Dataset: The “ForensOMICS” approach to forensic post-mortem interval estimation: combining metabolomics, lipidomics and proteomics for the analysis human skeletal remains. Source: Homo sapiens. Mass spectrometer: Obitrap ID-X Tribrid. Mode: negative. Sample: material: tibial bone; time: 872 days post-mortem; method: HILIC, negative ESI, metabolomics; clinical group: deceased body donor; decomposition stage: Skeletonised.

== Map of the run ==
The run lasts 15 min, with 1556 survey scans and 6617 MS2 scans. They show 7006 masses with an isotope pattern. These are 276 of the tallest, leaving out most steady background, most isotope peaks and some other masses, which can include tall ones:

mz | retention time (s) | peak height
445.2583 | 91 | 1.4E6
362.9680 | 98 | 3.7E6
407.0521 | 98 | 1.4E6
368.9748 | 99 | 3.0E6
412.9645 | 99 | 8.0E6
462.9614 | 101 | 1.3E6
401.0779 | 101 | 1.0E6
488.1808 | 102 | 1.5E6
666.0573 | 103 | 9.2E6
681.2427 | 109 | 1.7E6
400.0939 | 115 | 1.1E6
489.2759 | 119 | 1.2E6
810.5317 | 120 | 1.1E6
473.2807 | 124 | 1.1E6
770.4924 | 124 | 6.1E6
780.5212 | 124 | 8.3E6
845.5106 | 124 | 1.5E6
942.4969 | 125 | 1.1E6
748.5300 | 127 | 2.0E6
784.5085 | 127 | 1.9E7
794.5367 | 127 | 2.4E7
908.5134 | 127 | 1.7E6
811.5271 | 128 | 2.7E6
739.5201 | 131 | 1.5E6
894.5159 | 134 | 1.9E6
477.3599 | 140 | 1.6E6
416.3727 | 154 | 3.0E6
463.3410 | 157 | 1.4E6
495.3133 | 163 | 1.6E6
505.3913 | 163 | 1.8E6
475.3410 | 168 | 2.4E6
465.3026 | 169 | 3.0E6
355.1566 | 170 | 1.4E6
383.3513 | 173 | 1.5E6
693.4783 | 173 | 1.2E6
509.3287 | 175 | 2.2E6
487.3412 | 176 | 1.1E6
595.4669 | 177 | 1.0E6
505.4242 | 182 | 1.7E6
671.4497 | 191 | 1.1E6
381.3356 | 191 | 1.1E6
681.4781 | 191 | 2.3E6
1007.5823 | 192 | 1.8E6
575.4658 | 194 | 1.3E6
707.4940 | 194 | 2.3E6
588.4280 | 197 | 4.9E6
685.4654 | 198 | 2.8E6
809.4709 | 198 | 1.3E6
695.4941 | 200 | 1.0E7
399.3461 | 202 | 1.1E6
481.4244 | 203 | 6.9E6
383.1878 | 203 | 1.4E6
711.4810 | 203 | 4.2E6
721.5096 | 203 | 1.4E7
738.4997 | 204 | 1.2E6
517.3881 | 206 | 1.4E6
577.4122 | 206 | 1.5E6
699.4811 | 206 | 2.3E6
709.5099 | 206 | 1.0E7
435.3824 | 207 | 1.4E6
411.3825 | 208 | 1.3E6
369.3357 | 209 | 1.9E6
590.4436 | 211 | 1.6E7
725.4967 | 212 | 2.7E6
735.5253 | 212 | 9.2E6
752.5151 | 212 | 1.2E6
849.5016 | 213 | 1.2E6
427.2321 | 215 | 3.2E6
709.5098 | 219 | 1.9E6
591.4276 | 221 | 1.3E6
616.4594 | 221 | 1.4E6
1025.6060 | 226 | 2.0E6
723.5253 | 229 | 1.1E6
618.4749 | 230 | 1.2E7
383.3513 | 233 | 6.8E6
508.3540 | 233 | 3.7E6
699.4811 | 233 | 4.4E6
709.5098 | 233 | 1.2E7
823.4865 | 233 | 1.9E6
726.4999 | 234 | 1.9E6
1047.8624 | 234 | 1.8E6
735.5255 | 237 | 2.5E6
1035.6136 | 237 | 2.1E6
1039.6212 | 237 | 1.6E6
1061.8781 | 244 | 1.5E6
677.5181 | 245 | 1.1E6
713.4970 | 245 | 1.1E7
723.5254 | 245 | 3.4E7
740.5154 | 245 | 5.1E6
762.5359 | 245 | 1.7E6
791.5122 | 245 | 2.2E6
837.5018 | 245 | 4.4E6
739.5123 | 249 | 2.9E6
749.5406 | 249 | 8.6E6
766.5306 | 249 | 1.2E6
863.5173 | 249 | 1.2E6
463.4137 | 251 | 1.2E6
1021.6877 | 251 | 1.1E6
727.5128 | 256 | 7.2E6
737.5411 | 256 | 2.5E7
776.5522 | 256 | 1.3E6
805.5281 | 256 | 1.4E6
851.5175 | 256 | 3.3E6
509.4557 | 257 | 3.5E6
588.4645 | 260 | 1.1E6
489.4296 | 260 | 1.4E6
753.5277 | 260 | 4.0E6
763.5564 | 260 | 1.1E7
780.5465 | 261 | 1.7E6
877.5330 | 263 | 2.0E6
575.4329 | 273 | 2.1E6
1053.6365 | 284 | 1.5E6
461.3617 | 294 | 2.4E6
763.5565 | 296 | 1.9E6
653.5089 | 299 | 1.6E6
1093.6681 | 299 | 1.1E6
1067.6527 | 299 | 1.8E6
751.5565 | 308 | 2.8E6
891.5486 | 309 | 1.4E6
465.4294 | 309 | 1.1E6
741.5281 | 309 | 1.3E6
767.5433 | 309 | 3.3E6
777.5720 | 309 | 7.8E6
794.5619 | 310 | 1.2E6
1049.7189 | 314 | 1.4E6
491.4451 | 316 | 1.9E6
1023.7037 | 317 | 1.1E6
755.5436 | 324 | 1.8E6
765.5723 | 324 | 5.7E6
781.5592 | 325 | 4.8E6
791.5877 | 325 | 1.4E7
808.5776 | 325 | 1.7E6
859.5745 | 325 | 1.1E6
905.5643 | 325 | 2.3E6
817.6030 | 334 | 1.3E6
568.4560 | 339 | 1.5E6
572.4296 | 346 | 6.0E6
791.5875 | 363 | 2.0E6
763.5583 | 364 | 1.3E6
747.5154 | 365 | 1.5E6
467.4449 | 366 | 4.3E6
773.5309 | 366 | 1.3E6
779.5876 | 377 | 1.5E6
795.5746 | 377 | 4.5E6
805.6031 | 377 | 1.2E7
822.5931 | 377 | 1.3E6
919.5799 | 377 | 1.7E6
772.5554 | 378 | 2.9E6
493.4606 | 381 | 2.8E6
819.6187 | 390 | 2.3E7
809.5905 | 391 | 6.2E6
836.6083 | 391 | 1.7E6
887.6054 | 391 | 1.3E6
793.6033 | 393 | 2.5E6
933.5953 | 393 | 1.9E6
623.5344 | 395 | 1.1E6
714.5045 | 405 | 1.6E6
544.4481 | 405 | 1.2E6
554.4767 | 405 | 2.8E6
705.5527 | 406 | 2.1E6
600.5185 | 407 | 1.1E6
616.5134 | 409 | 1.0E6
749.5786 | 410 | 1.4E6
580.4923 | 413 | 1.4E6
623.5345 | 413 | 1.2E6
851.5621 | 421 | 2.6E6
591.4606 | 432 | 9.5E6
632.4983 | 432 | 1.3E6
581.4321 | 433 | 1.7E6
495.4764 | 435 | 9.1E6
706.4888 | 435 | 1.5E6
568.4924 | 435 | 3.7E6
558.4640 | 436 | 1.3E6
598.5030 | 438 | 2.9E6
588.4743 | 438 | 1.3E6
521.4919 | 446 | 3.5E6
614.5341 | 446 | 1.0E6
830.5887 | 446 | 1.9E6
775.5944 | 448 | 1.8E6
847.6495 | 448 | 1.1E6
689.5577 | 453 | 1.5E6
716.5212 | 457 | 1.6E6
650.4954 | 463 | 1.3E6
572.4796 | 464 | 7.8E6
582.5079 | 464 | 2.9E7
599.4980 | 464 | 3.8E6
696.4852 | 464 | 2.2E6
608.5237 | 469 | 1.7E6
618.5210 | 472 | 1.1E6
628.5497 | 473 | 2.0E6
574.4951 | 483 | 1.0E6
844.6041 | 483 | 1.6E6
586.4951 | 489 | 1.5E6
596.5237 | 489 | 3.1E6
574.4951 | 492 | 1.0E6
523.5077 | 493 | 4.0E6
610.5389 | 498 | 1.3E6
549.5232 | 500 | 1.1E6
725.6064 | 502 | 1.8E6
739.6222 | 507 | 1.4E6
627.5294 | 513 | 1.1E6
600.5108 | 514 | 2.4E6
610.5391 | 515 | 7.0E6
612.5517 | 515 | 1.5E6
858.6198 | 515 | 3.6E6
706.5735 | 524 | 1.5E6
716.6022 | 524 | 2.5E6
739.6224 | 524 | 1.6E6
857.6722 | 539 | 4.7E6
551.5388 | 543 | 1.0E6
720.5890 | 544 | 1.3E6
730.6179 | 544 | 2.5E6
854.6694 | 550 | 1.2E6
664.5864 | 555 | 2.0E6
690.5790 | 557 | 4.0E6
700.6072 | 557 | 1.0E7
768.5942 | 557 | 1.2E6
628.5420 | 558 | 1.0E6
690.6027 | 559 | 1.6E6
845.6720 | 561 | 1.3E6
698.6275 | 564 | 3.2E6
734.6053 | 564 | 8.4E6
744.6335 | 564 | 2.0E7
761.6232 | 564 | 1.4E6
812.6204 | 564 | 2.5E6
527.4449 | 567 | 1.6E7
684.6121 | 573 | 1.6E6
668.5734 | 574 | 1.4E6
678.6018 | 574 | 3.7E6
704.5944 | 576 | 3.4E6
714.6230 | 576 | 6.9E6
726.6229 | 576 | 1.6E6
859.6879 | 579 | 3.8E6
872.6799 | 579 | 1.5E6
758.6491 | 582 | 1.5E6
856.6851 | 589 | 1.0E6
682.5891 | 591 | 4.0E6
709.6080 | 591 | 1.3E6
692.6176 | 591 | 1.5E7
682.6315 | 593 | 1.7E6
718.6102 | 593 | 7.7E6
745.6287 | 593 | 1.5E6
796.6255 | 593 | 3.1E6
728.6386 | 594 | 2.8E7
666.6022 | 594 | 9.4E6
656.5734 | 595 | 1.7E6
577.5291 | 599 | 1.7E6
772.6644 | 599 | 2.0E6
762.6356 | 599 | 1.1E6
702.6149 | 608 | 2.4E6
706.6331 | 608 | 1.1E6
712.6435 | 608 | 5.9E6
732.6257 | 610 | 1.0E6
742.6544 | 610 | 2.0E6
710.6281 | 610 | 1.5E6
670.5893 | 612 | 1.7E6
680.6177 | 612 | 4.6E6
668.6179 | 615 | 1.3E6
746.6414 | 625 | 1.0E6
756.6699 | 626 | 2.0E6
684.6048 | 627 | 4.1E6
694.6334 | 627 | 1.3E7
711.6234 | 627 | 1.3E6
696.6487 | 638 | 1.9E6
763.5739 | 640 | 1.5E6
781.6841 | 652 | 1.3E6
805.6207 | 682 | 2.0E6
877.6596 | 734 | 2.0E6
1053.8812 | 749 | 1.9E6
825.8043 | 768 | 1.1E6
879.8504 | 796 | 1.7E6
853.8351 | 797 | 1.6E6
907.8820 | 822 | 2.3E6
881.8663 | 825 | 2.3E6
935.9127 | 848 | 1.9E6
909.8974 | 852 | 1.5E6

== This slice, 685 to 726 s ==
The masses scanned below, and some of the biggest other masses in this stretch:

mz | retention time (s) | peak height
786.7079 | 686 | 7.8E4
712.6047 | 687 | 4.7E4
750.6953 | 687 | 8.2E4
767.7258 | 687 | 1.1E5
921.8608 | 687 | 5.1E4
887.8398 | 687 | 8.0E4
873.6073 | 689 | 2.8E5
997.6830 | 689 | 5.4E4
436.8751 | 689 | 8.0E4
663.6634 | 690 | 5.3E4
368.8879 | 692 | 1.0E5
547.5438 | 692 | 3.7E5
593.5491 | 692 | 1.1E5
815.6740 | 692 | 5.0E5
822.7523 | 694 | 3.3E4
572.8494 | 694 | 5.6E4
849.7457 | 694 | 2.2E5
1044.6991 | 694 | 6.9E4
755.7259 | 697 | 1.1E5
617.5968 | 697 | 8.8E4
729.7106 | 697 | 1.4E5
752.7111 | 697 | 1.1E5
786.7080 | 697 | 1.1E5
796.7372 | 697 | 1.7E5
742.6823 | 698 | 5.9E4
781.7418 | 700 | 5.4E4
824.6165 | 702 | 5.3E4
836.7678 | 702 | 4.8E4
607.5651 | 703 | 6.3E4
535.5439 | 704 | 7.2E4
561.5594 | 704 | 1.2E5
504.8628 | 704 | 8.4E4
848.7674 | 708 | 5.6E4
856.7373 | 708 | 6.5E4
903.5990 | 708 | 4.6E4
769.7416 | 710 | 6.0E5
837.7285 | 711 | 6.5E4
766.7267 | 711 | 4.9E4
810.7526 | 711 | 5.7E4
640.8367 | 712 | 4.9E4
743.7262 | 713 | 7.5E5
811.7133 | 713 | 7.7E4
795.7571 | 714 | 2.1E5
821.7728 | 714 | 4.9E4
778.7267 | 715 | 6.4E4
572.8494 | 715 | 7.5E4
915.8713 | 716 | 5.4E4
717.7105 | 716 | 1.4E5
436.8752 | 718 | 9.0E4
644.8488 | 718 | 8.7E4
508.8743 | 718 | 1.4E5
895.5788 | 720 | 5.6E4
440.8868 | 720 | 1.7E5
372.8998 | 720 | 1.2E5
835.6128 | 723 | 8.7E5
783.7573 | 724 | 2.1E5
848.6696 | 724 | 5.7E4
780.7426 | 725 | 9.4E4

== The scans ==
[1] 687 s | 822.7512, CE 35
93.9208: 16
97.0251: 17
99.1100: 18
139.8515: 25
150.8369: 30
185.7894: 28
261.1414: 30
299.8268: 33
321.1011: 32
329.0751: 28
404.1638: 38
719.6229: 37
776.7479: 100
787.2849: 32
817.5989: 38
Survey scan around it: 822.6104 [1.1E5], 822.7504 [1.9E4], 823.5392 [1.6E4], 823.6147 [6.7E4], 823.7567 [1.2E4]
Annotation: Ion formula probably C51H100NO6-. A better scan would help confirm this. Some main peaks are unassigned, so the spectrum may be mixed. The spectrum may be mixed.

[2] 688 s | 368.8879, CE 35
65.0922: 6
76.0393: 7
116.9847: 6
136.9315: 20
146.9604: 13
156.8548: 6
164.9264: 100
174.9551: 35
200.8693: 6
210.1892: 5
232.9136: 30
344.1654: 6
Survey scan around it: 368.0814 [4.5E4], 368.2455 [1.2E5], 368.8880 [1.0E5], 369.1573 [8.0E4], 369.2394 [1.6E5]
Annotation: Reads as inorganic or metal-containing ion. (p = 0.80) The spectrum may be mixed.

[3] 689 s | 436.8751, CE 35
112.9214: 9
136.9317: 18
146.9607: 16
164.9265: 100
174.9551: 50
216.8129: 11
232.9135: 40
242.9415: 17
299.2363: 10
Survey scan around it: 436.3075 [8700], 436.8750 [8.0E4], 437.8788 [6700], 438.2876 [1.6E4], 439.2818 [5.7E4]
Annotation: Reads as inorganic or metal-containing ion. (p = 0.80)

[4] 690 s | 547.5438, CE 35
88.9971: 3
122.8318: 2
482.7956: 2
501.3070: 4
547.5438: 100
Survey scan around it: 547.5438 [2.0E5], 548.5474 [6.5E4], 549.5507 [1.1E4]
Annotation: Ion formula probably C37H71O2-. This ion alone may not settle the call.

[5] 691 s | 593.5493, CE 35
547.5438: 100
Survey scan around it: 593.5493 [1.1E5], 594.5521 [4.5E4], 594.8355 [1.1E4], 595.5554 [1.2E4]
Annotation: Composition C38H73O4-; not identified further. (p = 1.00).
Peaks:
- 547.5438: C37H71O2-

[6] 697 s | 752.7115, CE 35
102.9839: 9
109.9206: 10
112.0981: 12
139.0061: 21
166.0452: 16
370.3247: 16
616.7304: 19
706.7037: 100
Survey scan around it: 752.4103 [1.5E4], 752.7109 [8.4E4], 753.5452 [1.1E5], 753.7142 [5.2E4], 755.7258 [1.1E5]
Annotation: Ion formula probably C47H94NO5-. (p = 0.76). Likely class: Sphingolipids.
Peaks:
- 706.7037: C46H92NO3-

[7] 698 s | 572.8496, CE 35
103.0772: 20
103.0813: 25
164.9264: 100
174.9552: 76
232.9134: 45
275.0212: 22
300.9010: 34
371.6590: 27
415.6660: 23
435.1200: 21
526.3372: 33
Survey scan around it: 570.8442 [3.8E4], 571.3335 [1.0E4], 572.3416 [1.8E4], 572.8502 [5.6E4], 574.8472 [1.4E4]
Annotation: Reads as inorganic or metal-containing ion. (p = 0.80)

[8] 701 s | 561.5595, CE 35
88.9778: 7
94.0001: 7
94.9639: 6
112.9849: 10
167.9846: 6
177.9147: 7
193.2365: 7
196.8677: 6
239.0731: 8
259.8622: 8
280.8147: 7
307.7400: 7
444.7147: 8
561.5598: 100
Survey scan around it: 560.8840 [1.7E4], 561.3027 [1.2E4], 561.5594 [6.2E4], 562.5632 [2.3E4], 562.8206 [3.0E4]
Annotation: Reads as inorganic or metal-containing ion. (p = 0.65)

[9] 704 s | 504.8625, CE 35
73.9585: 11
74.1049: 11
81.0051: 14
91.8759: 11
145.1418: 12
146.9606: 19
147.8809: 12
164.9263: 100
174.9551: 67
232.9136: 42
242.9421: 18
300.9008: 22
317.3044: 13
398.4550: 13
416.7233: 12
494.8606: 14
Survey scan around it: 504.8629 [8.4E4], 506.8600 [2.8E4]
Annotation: Reads as inorganic or metal-containing ion. (p = 0.80)

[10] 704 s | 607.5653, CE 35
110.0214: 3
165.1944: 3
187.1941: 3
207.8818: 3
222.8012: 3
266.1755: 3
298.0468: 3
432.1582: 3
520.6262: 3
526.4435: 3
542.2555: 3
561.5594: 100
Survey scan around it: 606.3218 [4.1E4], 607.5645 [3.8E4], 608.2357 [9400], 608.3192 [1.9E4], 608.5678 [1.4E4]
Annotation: Ion formula probably C39H75O4-. (p = 0.84).
Peaks:
- 561.5594: C38H73O2-

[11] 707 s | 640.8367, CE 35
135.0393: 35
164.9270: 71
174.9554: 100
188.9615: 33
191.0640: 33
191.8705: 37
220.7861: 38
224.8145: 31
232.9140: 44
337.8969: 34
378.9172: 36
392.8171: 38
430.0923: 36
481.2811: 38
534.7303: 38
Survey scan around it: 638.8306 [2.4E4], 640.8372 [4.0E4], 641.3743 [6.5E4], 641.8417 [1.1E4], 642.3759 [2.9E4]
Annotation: Reads as inorganic or metal-containing ion. (p = 0.65) The spectrum may be mixed.

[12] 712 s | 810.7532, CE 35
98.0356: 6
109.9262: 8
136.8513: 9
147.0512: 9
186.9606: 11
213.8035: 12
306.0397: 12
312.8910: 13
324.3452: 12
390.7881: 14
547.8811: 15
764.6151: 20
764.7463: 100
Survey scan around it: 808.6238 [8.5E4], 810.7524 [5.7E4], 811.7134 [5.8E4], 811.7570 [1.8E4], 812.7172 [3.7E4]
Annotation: Ion formula probably C50H100NO6-.

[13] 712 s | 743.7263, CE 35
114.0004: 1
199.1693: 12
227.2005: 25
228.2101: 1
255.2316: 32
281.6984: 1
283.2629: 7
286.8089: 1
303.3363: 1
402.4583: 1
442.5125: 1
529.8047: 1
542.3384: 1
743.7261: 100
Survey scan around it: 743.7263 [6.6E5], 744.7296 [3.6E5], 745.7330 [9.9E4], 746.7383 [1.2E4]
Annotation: The ion is best explained as C50H95O3-.
Peaks:
- 199.1693: C12H23O2-
- 227.2005: C14H27O2-
- 255.2316: C16H31O2-
- 283.2629: C18H35O2-
- 743.7261: C50H95O3- (precursor)

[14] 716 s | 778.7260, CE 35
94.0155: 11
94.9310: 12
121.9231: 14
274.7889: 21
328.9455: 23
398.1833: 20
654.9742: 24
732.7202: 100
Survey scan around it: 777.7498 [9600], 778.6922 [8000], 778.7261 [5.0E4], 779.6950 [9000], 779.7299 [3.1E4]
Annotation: Ion formula probably C49H96NO5-. Some main peaks are unassigned, so the spectrum may be mixed.

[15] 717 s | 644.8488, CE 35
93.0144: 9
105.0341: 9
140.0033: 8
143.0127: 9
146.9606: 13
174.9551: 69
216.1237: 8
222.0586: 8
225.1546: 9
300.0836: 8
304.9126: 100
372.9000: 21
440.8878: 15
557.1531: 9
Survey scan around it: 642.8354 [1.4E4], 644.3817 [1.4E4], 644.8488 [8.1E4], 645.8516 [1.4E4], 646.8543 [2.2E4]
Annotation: Reads as inorganic or metal-containing ion. (p = 0.80)

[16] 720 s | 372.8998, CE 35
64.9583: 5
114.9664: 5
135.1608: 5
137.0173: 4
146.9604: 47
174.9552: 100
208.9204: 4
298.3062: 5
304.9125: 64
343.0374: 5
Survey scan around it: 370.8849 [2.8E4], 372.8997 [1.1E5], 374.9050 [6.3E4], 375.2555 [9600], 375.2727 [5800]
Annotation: Reads as inorganic or metal-containing ion. (p = 0.80)

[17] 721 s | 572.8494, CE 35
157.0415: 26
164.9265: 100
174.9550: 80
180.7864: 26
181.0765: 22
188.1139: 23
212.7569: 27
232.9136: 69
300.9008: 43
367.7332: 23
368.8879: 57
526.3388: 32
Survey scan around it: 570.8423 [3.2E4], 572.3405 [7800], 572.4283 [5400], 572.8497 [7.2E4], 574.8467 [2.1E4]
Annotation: Reads as inorganic or metal-containing ion. (p = 0.80)

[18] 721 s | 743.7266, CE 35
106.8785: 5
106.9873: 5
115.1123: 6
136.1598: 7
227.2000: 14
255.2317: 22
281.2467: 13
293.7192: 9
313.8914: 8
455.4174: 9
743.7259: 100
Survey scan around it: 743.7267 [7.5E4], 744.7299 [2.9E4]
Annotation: Tentative formulas, best first: C50H95O3- 0.74. The first would be C50H96O3 as [M-H]-. If C50H95O3-: fragment formulas: 281.2467 C18H33O2-, 255.2317 C16H31O2-, 227.2000 C14H27O2-, 115.1123 C7H15O-.

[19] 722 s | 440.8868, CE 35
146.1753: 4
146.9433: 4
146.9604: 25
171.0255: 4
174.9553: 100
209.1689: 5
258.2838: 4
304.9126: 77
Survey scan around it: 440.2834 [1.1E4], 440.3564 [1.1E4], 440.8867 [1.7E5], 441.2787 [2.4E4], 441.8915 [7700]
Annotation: Reads as inorganic or metal-containing ion. A better scan would help confirm this. (p = 0.78)

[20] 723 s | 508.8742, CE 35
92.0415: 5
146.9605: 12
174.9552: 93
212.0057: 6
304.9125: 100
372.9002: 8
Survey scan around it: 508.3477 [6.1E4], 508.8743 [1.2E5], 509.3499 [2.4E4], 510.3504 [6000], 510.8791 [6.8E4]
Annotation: Reads as inorganic or metal-containing ion. (p = 0.80)

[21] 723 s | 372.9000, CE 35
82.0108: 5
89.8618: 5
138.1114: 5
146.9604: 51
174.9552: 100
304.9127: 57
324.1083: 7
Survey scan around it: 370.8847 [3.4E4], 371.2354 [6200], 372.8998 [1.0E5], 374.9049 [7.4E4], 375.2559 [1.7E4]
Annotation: Reads as inorganic or metal-containing ion. (p = 0.80)

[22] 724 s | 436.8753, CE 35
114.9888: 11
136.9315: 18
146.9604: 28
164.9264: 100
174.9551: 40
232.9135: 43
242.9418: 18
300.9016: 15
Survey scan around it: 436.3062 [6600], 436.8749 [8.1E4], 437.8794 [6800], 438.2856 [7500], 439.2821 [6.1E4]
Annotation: Reads as inorganic or metal-containing ion. (p = 0.80)

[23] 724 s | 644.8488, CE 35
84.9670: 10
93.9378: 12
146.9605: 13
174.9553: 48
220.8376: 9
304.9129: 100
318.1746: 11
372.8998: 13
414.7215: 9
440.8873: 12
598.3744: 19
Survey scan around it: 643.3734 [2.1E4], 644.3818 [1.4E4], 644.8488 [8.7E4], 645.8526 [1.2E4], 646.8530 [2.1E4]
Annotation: Reads as inorganic or metal-containing ion. (p = 0.80)

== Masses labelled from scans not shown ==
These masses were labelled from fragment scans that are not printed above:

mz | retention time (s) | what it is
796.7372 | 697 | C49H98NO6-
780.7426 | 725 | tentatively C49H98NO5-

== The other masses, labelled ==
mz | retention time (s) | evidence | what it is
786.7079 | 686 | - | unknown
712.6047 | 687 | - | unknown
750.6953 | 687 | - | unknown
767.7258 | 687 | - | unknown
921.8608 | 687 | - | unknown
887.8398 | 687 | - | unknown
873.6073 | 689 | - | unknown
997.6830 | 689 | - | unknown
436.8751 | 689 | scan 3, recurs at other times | probably an inorganic or metal-containing ion (perhaps background, or a peak's tail)
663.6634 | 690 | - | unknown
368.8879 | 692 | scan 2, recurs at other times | probably an inorganic or metal-containing ion (perhaps background, or a peak's tail)
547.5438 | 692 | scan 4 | tentatively C37H71O2-
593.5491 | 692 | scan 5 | C38H73O4-
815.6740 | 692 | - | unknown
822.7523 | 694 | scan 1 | tentatively C51H100NO6- (the spectrum may be mixed)
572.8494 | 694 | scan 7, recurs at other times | probably an inorganic or metal-containing ion (perhaps background, or a peak's tail)
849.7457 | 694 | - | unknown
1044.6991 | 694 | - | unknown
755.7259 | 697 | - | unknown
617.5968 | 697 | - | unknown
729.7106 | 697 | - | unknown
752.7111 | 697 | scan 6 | tentatively C47H94NO5-
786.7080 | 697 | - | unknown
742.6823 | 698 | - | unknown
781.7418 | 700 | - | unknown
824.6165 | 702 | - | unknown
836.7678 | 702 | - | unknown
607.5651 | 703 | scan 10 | tentatively C39H75O4-
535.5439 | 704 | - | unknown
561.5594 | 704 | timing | probably an in-source fragment of the molecule that gives 607.5651 (tentatively C39H75O4-)
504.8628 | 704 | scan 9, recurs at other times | probably an inorganic or metal-containing ion (perhaps background, or a peak's tail)
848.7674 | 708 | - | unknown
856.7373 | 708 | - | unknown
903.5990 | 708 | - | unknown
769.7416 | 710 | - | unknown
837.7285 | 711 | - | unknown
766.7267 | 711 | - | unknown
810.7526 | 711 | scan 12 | tentatively C50H100NO6-
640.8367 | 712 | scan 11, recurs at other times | probably an inorganic or metal-containing ion (perhaps background, or a peak's tail)
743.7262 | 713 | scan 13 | C50H95O3-
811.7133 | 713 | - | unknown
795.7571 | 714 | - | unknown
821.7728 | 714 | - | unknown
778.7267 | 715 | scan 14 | tentatively C49H96NO5- (the spectrum may be mixed)
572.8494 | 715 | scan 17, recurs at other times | probably an inorganic or metal-containing ion (perhaps background, or a peak's tail)
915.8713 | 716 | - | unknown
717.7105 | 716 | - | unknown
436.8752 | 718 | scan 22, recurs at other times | probably an inorganic or metal-containing ion (perhaps background, or a peak's tail)
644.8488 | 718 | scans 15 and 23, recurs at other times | probably an inorganic or metal-containing ion (perhaps background, or a peak's tail)
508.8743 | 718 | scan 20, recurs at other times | probably an inorganic or metal-containing ion (perhaps background, or a peak's tail)
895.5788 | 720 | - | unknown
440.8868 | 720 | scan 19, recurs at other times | probably an inorganic or metal-containing ion (perhaps background, or a peak's tail)
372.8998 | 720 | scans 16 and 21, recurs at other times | probably an inorganic or metal-containing ion (perhaps background, or a peak's tail)
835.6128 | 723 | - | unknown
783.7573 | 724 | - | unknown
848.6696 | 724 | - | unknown